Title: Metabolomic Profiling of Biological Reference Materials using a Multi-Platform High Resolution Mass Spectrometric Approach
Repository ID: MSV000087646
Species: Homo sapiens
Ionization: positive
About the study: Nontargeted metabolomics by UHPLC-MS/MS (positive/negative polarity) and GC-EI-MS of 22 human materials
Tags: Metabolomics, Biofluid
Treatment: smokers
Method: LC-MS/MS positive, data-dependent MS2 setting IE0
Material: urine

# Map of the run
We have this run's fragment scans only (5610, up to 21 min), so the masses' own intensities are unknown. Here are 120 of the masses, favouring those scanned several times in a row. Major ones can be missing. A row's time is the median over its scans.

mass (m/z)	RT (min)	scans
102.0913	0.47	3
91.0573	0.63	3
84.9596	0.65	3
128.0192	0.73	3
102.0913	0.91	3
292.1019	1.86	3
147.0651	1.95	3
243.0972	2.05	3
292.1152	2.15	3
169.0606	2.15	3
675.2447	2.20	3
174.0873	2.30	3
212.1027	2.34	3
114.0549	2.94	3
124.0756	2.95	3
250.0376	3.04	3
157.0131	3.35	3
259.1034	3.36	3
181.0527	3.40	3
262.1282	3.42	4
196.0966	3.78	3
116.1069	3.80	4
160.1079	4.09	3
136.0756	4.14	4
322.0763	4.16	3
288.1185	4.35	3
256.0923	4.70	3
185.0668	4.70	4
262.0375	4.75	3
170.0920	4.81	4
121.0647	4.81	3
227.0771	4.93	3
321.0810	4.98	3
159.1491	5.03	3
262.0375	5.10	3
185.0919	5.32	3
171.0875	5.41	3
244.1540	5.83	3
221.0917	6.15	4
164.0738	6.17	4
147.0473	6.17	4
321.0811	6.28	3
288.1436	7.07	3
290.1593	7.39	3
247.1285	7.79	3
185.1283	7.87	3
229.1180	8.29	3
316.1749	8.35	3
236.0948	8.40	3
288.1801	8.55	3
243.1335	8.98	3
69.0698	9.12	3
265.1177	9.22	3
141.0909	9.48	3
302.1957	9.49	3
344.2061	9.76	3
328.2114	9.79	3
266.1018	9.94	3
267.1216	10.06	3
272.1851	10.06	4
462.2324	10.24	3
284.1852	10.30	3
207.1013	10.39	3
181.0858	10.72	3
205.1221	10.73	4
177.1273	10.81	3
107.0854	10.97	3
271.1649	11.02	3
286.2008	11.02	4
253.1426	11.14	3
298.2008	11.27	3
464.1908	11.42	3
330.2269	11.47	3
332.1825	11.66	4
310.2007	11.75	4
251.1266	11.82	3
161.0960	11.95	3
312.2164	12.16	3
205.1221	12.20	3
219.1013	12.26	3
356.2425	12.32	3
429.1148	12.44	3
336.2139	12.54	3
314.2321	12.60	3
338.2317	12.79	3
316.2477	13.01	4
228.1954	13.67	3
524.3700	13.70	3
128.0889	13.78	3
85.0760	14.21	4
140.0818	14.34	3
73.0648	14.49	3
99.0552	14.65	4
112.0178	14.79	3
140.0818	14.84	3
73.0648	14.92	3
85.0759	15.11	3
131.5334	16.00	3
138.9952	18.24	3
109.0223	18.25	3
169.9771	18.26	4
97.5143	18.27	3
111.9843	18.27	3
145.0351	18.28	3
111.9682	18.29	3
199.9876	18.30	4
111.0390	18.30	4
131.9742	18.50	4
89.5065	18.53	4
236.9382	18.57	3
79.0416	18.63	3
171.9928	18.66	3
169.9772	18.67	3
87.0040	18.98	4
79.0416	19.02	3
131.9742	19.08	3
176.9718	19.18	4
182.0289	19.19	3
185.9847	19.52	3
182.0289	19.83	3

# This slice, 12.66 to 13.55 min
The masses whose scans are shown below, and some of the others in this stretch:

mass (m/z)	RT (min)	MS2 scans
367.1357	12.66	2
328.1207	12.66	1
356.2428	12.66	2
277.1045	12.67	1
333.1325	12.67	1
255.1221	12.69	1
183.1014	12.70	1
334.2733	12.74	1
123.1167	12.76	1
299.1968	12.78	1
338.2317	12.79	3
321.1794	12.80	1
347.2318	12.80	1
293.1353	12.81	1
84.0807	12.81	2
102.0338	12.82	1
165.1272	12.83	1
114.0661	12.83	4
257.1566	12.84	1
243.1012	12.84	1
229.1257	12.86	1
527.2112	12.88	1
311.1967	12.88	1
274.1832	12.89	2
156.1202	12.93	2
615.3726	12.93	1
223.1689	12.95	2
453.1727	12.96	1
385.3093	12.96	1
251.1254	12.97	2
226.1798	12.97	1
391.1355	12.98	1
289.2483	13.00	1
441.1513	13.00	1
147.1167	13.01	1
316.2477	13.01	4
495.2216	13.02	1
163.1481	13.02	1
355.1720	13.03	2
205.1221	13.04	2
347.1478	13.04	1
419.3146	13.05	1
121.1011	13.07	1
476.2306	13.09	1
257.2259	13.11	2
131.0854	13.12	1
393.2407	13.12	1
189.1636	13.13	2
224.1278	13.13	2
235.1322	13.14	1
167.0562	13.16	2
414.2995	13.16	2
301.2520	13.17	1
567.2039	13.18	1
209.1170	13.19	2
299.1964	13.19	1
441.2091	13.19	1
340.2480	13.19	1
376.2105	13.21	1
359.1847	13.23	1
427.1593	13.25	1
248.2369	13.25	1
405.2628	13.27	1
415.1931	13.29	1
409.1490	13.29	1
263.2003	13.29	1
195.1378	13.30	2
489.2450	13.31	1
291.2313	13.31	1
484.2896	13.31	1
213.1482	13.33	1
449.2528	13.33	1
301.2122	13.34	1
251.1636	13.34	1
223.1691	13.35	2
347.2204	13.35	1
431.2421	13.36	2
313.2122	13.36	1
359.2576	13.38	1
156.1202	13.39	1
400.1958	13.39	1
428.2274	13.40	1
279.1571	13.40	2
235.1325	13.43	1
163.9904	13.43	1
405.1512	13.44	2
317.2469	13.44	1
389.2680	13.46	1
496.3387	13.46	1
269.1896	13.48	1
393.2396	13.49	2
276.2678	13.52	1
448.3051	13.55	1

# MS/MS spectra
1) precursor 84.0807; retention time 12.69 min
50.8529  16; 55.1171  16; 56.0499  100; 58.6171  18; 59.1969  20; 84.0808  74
Likely formula C5H9N ([M+H]+, ion C5H10N+). This scan alone may not settle the call.
Ranked candidates for C5H9N [M+H]+: Pentanenitrile, CCCCC#N, p=0.13; not listed, p=0.87
Annotated peaks: m/z 84.0808 precursor; m/z 56.0499 C3H6N+

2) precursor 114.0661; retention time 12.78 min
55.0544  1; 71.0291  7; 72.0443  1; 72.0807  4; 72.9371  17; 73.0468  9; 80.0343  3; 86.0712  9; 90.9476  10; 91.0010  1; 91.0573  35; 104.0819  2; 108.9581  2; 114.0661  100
Best ion formula, uncertain: C4H8N3O+. This spectrum alone may not be enough to confirm it.

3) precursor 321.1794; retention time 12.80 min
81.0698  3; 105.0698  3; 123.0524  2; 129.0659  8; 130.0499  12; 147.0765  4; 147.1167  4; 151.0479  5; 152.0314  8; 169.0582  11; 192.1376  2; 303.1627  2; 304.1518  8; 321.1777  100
Likely formula C15H26N2O4 ([M+Na]+, ion C15H26N2NaO4+).
Annotated peaks: m/z 321.1777 precursor; m/z 304.1518 C15H23NNaO4+; m/z 192.1376 C12H18NO+; m/z 169.0582 C5H10N2NaO3+; m/z 152.0314 C5H7NNaO3+; m/z 151.0479 C5H8N2NaO2+; m/z 147.1167 C11H15+; m/z 147.0765 C5H11N2O3+; m/z 130.0499 C5H8NO3+; m/z 129.0659 C5H9N2O2+; m/z 123.0524 C4H8N2NaO+; m/z 105.0698 C8H9+; m/z 81.0698 C6H9+

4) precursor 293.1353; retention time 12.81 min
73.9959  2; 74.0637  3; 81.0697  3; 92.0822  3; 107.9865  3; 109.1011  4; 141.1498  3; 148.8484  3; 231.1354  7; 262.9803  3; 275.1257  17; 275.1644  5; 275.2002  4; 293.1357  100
Best ion formula, uncertain: C14H22NaO5+.
Annotated peaks: m/z 293.1357 precursor; m/z 275.1257 C14H20NaO4+; m/z 231.1354 C13H20NaO2+; m/z 109.1011 C8H13+; m/z 81.0697 C6H9+

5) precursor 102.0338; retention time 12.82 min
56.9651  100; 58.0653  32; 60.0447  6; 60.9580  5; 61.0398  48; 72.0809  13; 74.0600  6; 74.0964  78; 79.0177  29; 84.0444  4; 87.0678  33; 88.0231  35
Unassigned.

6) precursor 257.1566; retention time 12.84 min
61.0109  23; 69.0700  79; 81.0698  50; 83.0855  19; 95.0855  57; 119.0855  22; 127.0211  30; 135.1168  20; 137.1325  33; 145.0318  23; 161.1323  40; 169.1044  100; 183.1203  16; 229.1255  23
Best ion formula, uncertain: C14H25O2S+.
Annotated peaks: m/z 229.1255 C12H21O2S+; m/z 183.1203 C11H19S+; m/z 169.1044 C10H17S+; m/z 161.1323 C12H17+; m/z 145.0318 C6H9O2S+; m/z 137.1325 C10H17+; m/z 135.1168 C10H15+; m/z 127.0211 C6H7OS+; m/z 119.0855 C9H11+; m/z 95.0855 C7H11+; m/z 83.0855 C6H11+; m/z 81.0698 C6H9+; m/z 69.0700 C5H9+; m/z 61.0109 C2H5S+

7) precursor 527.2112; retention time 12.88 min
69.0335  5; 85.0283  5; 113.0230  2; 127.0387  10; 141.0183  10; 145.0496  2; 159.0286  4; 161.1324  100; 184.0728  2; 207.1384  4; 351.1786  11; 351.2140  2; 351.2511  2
Best ion formula, uncertain: C25H35O12+.
Annotated peaks: m/z 207.1384 C13H19O2+; m/z 161.1324 C12H17+; m/z 141.0183 C6H5O4+; m/z 127.0387 C6H7O3+; m/z 85.0283 C4H5O2+; m/z 69.0335 C4H5O+

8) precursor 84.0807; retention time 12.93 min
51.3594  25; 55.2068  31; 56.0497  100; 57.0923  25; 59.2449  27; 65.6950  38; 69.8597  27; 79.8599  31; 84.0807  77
Composition C5H10N+; not identified further. This scan alone may not settle the call.

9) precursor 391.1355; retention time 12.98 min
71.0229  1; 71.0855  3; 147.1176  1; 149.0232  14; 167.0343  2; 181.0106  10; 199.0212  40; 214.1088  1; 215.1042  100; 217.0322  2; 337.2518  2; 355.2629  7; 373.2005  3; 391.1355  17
Likely formula C18H24O8 ([M+Na]+, ion C18H24NaO8+).
Annotated peaks: m/z 391.1355 precursor; m/z 215.1042 C12H16NaO2+; m/z 199.0212 C6H8NaO6+; m/z 181.0106 C6H6NaO5+; m/z 149.0232 C8H5O3+

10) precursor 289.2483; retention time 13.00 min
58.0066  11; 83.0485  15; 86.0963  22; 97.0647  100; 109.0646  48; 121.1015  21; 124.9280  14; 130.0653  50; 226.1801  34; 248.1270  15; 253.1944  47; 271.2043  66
Small ions: 97.0647 C6H9O+, 86.0963 C5H12N+.

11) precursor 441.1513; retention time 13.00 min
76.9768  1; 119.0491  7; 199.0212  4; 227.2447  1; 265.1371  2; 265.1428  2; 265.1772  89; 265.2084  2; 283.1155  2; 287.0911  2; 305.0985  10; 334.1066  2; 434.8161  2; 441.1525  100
Composition C22H26NaO8+; not identified further. This scan alone may not settle the call.

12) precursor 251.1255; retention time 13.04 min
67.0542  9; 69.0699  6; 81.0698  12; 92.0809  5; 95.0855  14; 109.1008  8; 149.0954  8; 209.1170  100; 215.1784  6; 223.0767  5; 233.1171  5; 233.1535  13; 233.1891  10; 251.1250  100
Small ions: 109.1008 C8H13+, 95.0855 C7H11+, 81.0698 C6H9+, 69.0699 C5H9+, 67.0542 C5H7+.

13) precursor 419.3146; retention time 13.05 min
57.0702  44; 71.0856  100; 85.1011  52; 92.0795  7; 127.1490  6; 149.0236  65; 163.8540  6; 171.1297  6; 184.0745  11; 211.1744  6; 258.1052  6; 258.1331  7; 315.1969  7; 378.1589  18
[M+H]+ of C26H42O4; a weak lead is Maxacalcitol, C=C1C(=CC=C2CCCC3(C)C2CCC3C(C)OCCC(C)(C)O)CC(O)CC1O or something close to it. This scan alone may not settle the call.
Ranked candidates for C26H42O4 [M+H]+: Maxacalcitol, C=C1C(=CC=C2CCCC3(C)C2CCC3C(C)OCCC(C)(C)O)CC(O)CC1O, p=0.39; Diisononyl phthalate, CC(C)CCCCCCOC(=O)c1ccccc1C(=O)OCCCCCCC(C)C, p=0.07; not listed, p=0.54
Annotated peaks: m/z 149.0236 C8H5O3+; m/z 127.1490 C9H19+; m/z 85.1011 C6H13+; m/z 71.0856 C5H11+; m/z 57.0702 C4H9+

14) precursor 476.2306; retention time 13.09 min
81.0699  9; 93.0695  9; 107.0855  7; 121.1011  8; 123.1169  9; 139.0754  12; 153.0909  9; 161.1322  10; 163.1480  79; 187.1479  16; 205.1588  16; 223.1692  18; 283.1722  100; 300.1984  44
Losses from the precursor: C6H8O6 to 300.1984. Candidate ion formulas, none certain: C22H38NO8S+ 0.74. Under C22H38NO8S+: assigned product ions: 300.1984 C16H30NO2S+, 283.1722 C16H27O2S+, 223.1692 C14H23O2+, 205.1588 C14H21O+, 187.1479 C14H19+, 163.1480 C12H19+, 161.1322 C12H17+, 153.0909 C9H13O2+, 139.0754 C8H11O2+, 123.1169 C9H15+, 121.1011 C9H13+, 107.0855 C8H11+, 93.0695 C7H9+, 81.0699 C6H9+.

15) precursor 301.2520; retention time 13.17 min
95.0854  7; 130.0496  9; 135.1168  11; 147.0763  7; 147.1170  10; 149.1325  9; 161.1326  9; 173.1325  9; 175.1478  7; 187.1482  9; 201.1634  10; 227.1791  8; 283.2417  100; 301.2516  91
Composition C21H33O+; not identified further.
Annotated peaks: m/z 301.2516 precursor; m/z 283.2417 C21H31+; m/z 227.1791 C17H23+; m/z 201.1634 C15H21+; m/z 187.1482 C14H19+; m/z 175.1478 C13H19+; m/z 173.1325 C13H17+; m/z 161.1326 C12H17+; m/z 149.1325 C11H17+; m/z 147.1170 C11H15+; m/z 135.1168 C10H15+; m/z 95.0854 C7H11+

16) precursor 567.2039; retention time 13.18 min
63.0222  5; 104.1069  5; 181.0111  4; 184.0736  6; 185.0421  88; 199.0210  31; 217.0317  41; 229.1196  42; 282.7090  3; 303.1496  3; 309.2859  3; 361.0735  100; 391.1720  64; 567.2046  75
Likely formula C25H36O13 ([M+Na]+, ion C25H36NaO13+).
Annotated peaks: m/z 567.2046 precursor; m/z 391.1720 C19H28NaO7+; m/z 361.0735 C12H18NaO11+; m/z 229.1196 C13H18NaO2+; m/z 217.0317 C6H10NaO7+; m/z 199.0210 C6H8NaO6+; m/z 185.0421 C6H10NaO5+; m/z 181.0111 C6H6NaO5+; m/z 63.0222 C5H3+

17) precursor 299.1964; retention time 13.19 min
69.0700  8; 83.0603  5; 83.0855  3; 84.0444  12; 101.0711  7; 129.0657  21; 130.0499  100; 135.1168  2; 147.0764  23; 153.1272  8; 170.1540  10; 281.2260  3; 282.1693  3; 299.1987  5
Composition C15H27N2O4+; not identified further.
Annotated peaks: m/z 299.1987 precursor; m/z 170.1540 C10H20NO+; m/z 153.1272 C10H17O+; m/z 147.0764 C5H11N2O3+; m/z 130.0499 C5H8NO3+; m/z 129.0657 C5H9N2O2+; m/z 101.0711 C4H9N2O+; m/z 84.0444 C4H6NO+; m/z 83.0603 C4H7N2+; m/z 69.0700 C5H9+

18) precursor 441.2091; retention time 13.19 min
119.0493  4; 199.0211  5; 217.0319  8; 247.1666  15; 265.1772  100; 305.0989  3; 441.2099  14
Likely formula C20H34O9 ([M+Na]+, ion C20H34NaO9+).
Annotated peaks: m/z 441.2099 precursor; m/z 265.1772 C14H26NaO3+; m/z 247.1666 C14H24NaO2+; m/z 217.0319 C6H10NaO7+; m/z 199.0211 C6H8NaO6+; m/z 119.0493 C8H7O+

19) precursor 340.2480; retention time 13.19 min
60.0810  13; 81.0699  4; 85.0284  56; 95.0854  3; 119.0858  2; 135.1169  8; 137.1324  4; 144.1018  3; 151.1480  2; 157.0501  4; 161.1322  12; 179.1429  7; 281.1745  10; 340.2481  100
[M+H]+ of CAR 12:2, C19H33NO4 (rule-based lipid annotation).
Annotated peaks: m/z 340.2481 precursor; m/z 281.1745 C16H25O4+; m/z 179.1429 C12H19O+; m/z 161.1322 C12H17+; m/z 157.0501 C7H9O4+; m/z 144.1018 C7H14NO2+; m/z 137.1324 C10H17+; m/z 135.1169 C10H15+; m/z 119.0858 C9H11+; m/z 95.0854 C7H11+; m/z 85.0284 C4H5O2+; m/z 81.0699 C6H9+; m/z 60.0810 C3H10N+

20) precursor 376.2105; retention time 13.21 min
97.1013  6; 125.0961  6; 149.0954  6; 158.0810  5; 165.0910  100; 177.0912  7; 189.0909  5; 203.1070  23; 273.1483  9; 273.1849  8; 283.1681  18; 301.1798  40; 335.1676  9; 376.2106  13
Composition C21H30NO5+; not identified further.
Annotated peaks: m/z 376.2106 precursor; m/z 301.1798 C19H25O3+; m/z 283.1681 C19H23O2+; m/z 273.1849 C18H25O2+; m/z 273.1483 C17H21O3+; m/z 203.1070 C13H15O2+; m/z 189.0909 C12H13O2+; m/z 177.0912 C11H13O2+; m/z 165.0910 C10H13O2+; m/z 158.0810 C7H12NO3+; m/z 149.0954 C10H13O+; m/z 125.0961 C8H13O+; m/z 97.1013 C7H13+

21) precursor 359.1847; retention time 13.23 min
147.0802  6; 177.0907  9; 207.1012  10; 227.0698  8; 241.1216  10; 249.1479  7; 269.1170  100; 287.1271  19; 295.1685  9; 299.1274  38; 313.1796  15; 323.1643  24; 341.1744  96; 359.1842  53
Composition C21H27O5+; not identified further.
Annotated peaks: m/z 359.1842 precursor; m/z 341.1744 C21H25O4+; m/z 323.1643 C21H23O3+; m/z 313.1796 C20H25O3+; m/z 299.1274 C18H19O4+; m/z 295.1685 C20H23O2+; m/z 287.1271 C17H19O4+; m/z 269.1170 C17H17O3+; m/z 249.1479 C15H21O3+; m/z 241.1216 C16H17O2+; m/z 227.0698 C14H11O3+; m/z 207.1012 C12H15O3+; m/z 177.0907 C11H13O2+; m/z 147.0802 C10H11O+

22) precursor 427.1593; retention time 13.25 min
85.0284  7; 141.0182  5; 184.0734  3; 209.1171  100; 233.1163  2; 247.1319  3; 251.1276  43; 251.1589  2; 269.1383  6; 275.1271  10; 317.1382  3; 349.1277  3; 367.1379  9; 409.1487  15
Composition C20H27O10+; not identified further.
Annotated peaks: m/z 409.1487 C20H25O9+; m/z 367.1379 C18H23O8+; m/z 275.1271 C16H19O4+; m/z 269.1383 C14H21O5+; m/z 251.1276 C14H19O4+; m/z 209.1171 C12H17O3+; m/z 141.0182 C6H5O4+; m/z 85.0284 C4H5O2+

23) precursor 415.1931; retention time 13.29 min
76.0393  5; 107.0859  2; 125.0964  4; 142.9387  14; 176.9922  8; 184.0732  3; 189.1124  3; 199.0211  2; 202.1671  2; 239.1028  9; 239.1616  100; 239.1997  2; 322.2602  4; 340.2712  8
Likely formula C18H32O9 ([M+Na]+, ion C18H32NaO9+).
Annotated peaks: m/z 239.1616 C12H24NaO3+

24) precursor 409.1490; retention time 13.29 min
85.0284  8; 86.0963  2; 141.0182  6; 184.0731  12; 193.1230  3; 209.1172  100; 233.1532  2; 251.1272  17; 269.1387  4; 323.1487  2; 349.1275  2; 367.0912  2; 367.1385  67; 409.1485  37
Composition C20H25O9+; not identified further. Another ion of the same compound would help confirm this.
Annotated peaks: m/z 409.1485 precursor; m/z 367.1385 C18H23O8+; m/z 251.1272 C14H19O4+; m/z 209.1172 C12H17O3+; m/z 141.0182 C6H5O4+; m/z 85.0284 C4H5O2+

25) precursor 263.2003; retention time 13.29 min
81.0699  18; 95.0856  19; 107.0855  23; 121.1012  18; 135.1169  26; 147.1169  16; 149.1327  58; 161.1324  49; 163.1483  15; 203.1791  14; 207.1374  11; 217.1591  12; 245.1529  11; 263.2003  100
Composition C17H27O2+; not identified further.
Annotated peaks: m/z 263.2003 precursor; m/z 217.1591 C15H21O+; m/z 207.1374 C13H19O2+; m/z 203.1791 C15H23+; m/z 163.1483 C12H19+; m/z 161.1324 C12H17+; m/z 149.1327 C11H17+; m/z 147.1169 C11H15+; m/z 135.1169 C10H15+; m/z 121.1012 C9H13+; m/z 107.0855 C8H11+; m/z 95.0856 C7H11+; m/z 81.0699 C6H9+

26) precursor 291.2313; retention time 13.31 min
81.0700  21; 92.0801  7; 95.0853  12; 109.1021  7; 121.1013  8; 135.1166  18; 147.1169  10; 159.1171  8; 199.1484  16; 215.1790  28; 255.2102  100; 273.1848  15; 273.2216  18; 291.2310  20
Likely formula C19H30O2 ([M+H]+, ion C19H31O2+).
Ranked candidates for C19H30O2 [M+H]+: Androsterone, CC12CCC3C(CCC4CC(O)CCC43C)C1CCC2=O, p=0.23; CC12CCC(O)CC1CCC1C3CCC(=O)CC3CCC12, p=0.06; 3-Hydroxyandrostan-16-one, CC12CCC3C(CCC4CC(O)CCC43C)C1CC(=O)C2, p=0.06; CC12CCC3C(CCC4(C)C(=O)CCC34)C1CCC(O)C2, p=0.03; not listed, p=0.62
Annotated peaks: m/z 291.2310 precursor; m/z 273.2216 C19H29O+; m/z 255.2102 C19H27+; m/z 215.1790 C16H23+; m/z 159.1171 C12H15+; m/z 147.1169 C11H15+; m/z 135.1166 C10H15+; m/z 121.1013 C9H13+; m/z 95.0853 C7H11+; m/z 81.0700 C6H9+

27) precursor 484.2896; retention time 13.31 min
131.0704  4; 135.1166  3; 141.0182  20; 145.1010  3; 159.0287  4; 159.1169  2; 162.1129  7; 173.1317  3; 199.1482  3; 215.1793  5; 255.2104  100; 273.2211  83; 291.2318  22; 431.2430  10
Likely Androsterone glucuronide, CC12CCC3C(CCC4CC(OC5OC(C(=O)O)C(O)C(O)C5O)CCC43C)C1CCC2=O or a close isomer (C25H38O8, [M+NH4]+).
Annotated peaks: m/z 431.2430 C25H35O6+; m/z 291.2318 C19H31O2+; m/z 273.2211 C19H29O+; m/z 255.2104 C19H27+; m/z 215.1793 C16H23+; m/z 162.1129 C7H16NO3+; m/z 159.0287 C6H7O5+; m/z 141.0182 C6H5O4+

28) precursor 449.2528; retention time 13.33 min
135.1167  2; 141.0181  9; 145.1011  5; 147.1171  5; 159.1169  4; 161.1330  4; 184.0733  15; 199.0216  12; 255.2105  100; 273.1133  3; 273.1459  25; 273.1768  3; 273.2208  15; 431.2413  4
Composition C25H37O7+; not identified further. Class: Steroids and steroid derivatives.
Annotated peaks: m/z 273.2208 C19H29O+; m/z 255.2105 C19H27+; m/z 161.1330 C12H17+; m/z 147.1171 C11H15+; m/z 145.1011 C11H13+; m/z 141.0181 C6H5O4+

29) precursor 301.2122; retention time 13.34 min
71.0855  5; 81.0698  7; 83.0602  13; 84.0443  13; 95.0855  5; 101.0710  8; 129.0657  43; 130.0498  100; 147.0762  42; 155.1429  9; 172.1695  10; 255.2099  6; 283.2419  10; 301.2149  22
Neutral formula C15H28N2O4 ([M+H]+); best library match Gln-C10:0, SMILES CCCCCCCCCC(=O)NC(CCC(N)=O)C(=O)O.
Annotated peaks: m/z 301.2149 precursor; m/z 172.1695 C10H22NO+ (piece *NC(=O)CCCCCCCCC); m/z 155.1429 C10H19O+ (piece *C(=O)CCCCCCCCC); m/z 147.0762 C5H11N2O3+ (piece *NC(CCC(N)=O)C(=O)O); m/z 130.0498 C5H8NO3+ (piece *C(CCC(N)=O)C(=O)O); m/z 129.0657 C5H9N2O2+; m/z 101.0710 C4H9N2O+; m/z 95.0855 C7H11+; m/z 84.0443 C4H6NO+; m/z 83.0602 C4H7N2+; m/z 81.0698 C6H9+; m/z 71.0855 C5H11+ (piece *CCCCC)

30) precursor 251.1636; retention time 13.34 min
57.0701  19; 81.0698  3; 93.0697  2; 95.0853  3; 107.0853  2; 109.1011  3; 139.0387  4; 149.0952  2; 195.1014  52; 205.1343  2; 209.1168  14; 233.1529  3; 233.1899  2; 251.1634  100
Composition C15H23O3+; not identified further.
Annotated peaks: m/z 251.1634 precursor; m/z 233.1529 C15H21O2+; m/z 209.1168 C12H17O3+; m/z 195.1014 C11H15O3+; m/z 139.0387 C7H7O3+; m/z 109.1011 C8H13+; m/z 95.0853 C7H11+; m/z 81.0698 C6H9+; m/z 57.0701 C4H9+

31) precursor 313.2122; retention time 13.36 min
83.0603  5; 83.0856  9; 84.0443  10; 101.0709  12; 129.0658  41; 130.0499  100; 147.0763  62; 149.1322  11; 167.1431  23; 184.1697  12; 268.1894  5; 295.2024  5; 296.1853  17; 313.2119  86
Elutes with scan 26, and the two masses fit one molecule, C19H30O2, as [M+H]+ there and [M+Na]+ here. Without that clue: Composition C16H29N2O4+; not identified further. Class: Carboxylic acids and derivatives.
Annotated peaks: m/z 313.2119 precursor; m/z 296.1853 C16H26NO4+; m/z 295.2024 C16H27N2O3+; m/z 184.1697 C11H22NO+; m/z 167.1431 C11H19O+; m/z 149.1322 C11H17+; m/z 147.0763 C5H11N2O3+; m/z 130.0499 C5H8NO3+; m/z 129.0658 C5H9N2O2+; m/z 101.0709 C4H9N2O+; m/z 84.0443 C4H6NO+; m/z 83.0856 C6H11+; m/z 83.0603 C4H7N2+

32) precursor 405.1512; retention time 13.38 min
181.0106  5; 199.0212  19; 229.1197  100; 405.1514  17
Likely formula C19H26O8 ([M+Na]+, ion C19H26NaO8+). Class: Organooxygen compounds.
Ranked candidates for C19H26O8 [M+Na]+: CC(C)Cc1ccc(C(C)C(=O)OC2OC(C(=O)O)C(O)C(O)C2O)cc1, p=0.48; not listed, p=0.52
Annotated peaks: m/z 405.1514 precursor; m/z 229.1197 C13H18NaO2+; m/z 199.0212 C6H8NaO6+; m/z 181.0106 C6H6NaO5+

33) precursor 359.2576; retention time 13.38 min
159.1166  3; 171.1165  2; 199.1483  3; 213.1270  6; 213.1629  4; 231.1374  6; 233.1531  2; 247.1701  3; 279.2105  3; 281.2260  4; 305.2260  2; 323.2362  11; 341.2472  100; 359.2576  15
Composition C23H35O3+; not identified further.
Annotated peaks: m/z 359.2576 precursor; m/z 341.2472 C23H33O2+; m/z 323.2362 C23H31O+; m/z 281.2260 C21H29+; m/z 231.1374 C15H19O2+; m/z 213.1270 C15H17O+

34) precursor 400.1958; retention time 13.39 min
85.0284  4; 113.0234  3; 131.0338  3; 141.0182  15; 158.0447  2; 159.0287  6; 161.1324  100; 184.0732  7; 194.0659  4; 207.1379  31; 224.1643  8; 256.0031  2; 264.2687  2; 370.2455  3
Elutes with scan 32, and the two masses fit one molecule, C19H26O8, as [M+Na]+ there and [M+NH4]+ here. [M+NH4]+ of C19H26O8; a weak lead is CC(C)Cc1ccc(C(C)C(=O)OC2OC(C(=O)O)C(O)C(O)C2O)cc1 or something close to it.
Annotated peaks: m/z 224.1643 C13H22NO2+; m/z 207.1379 C13H19O2+; m/z 161.1324 C12H17+; m/z 159.0287 C6H7O5+; m/z 141.0182 C6H5O4+

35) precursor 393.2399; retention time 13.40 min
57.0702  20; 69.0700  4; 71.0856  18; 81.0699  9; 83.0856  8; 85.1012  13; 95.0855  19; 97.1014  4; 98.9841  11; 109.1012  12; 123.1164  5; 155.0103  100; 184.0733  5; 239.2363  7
Composition C19H38O6P+; not identified further.
Annotated peaks: m/z 239.2363 C16H31O+; m/z 155.0103 C3H8O5P+; m/z 123.1164 C9H15+; m/z 109.1012 C8H13+; m/z 98.9841 H4O4P+; m/z 97.1014 C7H13+; m/z 95.0855 C7H11+; m/z 85.1012 C6H13+; m/z 83.0856 C6H11+; m/z 81.0699 C6H9+; m/z 71.0856 C5H11+; m/z 69.0700 C5H9+; m/z 57.0702 C4H9+

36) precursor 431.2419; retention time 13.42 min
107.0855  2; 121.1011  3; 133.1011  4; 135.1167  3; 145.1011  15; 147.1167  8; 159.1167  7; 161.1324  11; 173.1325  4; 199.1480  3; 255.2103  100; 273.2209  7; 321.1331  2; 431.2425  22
Appears at about the same time as scan 27, and the two masses fit one molecule, C25H38O8, as [M+NH4]+ there and [M+H-2H2O]+ here. So this ion is probably C25H35O6+.
Annotated peaks: m/z 431.2425 precursor; m/z 273.2209 C19H29O+; m/z 255.2103 C19H27+; m/z 161.1324 C12H17+; m/z 159.1167 C12H15+; m/z 147.1167 C11H15+; m/z 145.1011 C11H13+

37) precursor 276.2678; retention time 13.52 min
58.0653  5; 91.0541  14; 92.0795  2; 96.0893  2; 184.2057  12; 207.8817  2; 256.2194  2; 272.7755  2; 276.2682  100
Likely Benzyl-dimethyl-decylammonium, CCCCCCCCCC[N+](C)(C)Cc1ccccc1 or a close isomer (C19H34N, [M]+).
Annotated peaks: m/z 276.2682 precursor; m/z 184.2057 C12H26N+; m/z 91.0541 C7H7+; m/z 58.0653 C3H8N+

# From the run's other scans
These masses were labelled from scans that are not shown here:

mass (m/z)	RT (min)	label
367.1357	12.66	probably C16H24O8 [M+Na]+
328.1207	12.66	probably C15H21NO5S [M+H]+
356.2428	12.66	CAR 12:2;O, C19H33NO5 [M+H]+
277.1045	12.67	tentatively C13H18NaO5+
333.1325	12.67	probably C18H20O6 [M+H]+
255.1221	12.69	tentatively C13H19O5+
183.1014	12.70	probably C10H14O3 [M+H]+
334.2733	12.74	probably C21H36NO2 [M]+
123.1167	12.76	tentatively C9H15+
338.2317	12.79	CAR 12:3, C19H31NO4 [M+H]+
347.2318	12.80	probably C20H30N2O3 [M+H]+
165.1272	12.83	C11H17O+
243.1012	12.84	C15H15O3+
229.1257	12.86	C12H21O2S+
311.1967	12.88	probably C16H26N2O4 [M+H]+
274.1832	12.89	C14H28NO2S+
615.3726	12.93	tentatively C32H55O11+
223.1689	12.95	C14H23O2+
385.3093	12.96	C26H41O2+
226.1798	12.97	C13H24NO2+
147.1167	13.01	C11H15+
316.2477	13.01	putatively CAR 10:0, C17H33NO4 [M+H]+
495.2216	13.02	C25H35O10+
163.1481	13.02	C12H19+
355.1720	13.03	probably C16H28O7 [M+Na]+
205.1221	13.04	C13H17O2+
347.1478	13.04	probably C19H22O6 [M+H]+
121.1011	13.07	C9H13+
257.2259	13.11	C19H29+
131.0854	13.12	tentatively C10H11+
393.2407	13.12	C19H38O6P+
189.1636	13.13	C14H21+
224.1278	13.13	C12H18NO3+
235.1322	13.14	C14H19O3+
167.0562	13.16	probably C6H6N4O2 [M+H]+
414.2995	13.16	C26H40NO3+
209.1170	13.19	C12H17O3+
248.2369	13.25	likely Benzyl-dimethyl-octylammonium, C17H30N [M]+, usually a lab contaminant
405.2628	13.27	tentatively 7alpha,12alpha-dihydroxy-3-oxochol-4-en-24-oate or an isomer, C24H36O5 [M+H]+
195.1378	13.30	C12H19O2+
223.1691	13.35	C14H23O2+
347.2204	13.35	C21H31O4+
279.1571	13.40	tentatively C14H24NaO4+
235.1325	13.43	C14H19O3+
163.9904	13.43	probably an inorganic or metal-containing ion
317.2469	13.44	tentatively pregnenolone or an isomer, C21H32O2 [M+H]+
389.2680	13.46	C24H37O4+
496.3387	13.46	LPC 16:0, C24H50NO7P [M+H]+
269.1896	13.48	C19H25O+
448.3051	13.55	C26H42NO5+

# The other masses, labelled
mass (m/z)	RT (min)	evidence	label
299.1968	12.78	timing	probably [M+H]+ of the molecule that gives 321.1794 (C15H26N2O4)
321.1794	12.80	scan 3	probably C15H26N2O4 [M+Na]+
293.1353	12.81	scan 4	tentatively C14H22NaO5+
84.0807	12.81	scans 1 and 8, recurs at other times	probably C5H9N [M+H]+ (perhaps background, or a peak's tail)
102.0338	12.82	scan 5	no label
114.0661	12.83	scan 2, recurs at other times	tentatively C4H8N3O+ (perhaps background, or a peak's tail)
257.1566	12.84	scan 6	tentatively C14H25O2S+
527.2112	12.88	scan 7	tentatively C25H35O12+
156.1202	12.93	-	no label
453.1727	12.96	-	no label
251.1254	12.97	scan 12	no label
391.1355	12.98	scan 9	probably C18H24O8 [M+Na]+
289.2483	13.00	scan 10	no label
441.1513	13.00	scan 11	probably C22H26NaO8+
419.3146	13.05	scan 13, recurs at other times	tentatively Maxacalcitol or an isomer, C26H42O4 [M+H]+ (perhaps background, or a peak's tail)
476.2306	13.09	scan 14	no label
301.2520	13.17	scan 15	C21H33O+
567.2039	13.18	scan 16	probably C25H36O13 [M+Na]+
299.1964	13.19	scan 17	C15H27N2O4+
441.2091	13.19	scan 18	probably C20H34O9 [M+Na]+
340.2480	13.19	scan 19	CAR 12:2, C19H33NO4 [M+H]+
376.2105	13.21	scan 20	C21H30NO5+
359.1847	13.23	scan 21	C21H27O5+
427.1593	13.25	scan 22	C20H27O10+
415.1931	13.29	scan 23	probably C18H32O9 [M+Na]+
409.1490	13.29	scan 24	probably C20H25O9+
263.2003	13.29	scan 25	C17H27O2+
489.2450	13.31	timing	probably [M+Na]+ of the molecule that gives 484.2896 (likely Androsterone glucuronide or an isomer)
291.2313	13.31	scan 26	probably C19H30O2 [M+H]+
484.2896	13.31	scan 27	likely Androsterone glucuronide or an isomer, C25H38O8 [M+NH4]+
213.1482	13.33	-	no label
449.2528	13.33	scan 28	C25H37O7+
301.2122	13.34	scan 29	putatively Gln-C10:0, C15H28N2O4 [M+H]+
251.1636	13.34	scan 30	C15H23O3+
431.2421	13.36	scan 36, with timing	probably [M+H-2H2O]+ of the molecule that gives 484.2896 (likely Androsterone glucuronide or an isomer)
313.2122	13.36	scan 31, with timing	C16H29N2O4+, though it may just be [M+Na]+ of the molecule that gives 291.2313 (C19H30O2)
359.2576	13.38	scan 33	C23H35O3+
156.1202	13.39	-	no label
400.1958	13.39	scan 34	tentatively CC(C)Cc1ccc(C(C)C(=O)OC2OC(C(=O)O)C(O)C(O)C2O)cc1 or an isomer, C19H26O8 [M+NH4]+
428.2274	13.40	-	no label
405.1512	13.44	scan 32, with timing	probably [M+Na]+ of the molecule that gives 400.1958 (C19H26O8)
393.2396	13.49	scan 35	C19H38O6P+
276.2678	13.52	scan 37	likely Benzyl-dimethyl-decylammonium or an isomer, C19H34N [M]+, usually a lab contaminant

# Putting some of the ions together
- At 12.80 min, 2 masses probably come from one molecule, C15H26N2O4: 321.1794 [M+Na]+ and 299.1968 [M+H]+.
- At 13.31 min, 3 masses probably come from one molecule, likely Androsterone glucuronide or an isomer (C25H38O8): 484.2896 [M+NH4]+, 489.2450 [M+Na]+ and 431.2421 [M+H-2H2O]+.
- At 13.39 min, 2 masses probably come from one molecule, tentatively CC(C)Cc1ccc(C(C)C(=O)OC2OC(C(=O)O)C(O)C(O)C2O)cc1 or an isomer (C19H26O8): 400.1958 [M+NH4]+ and 405.1512 [M+Na]+.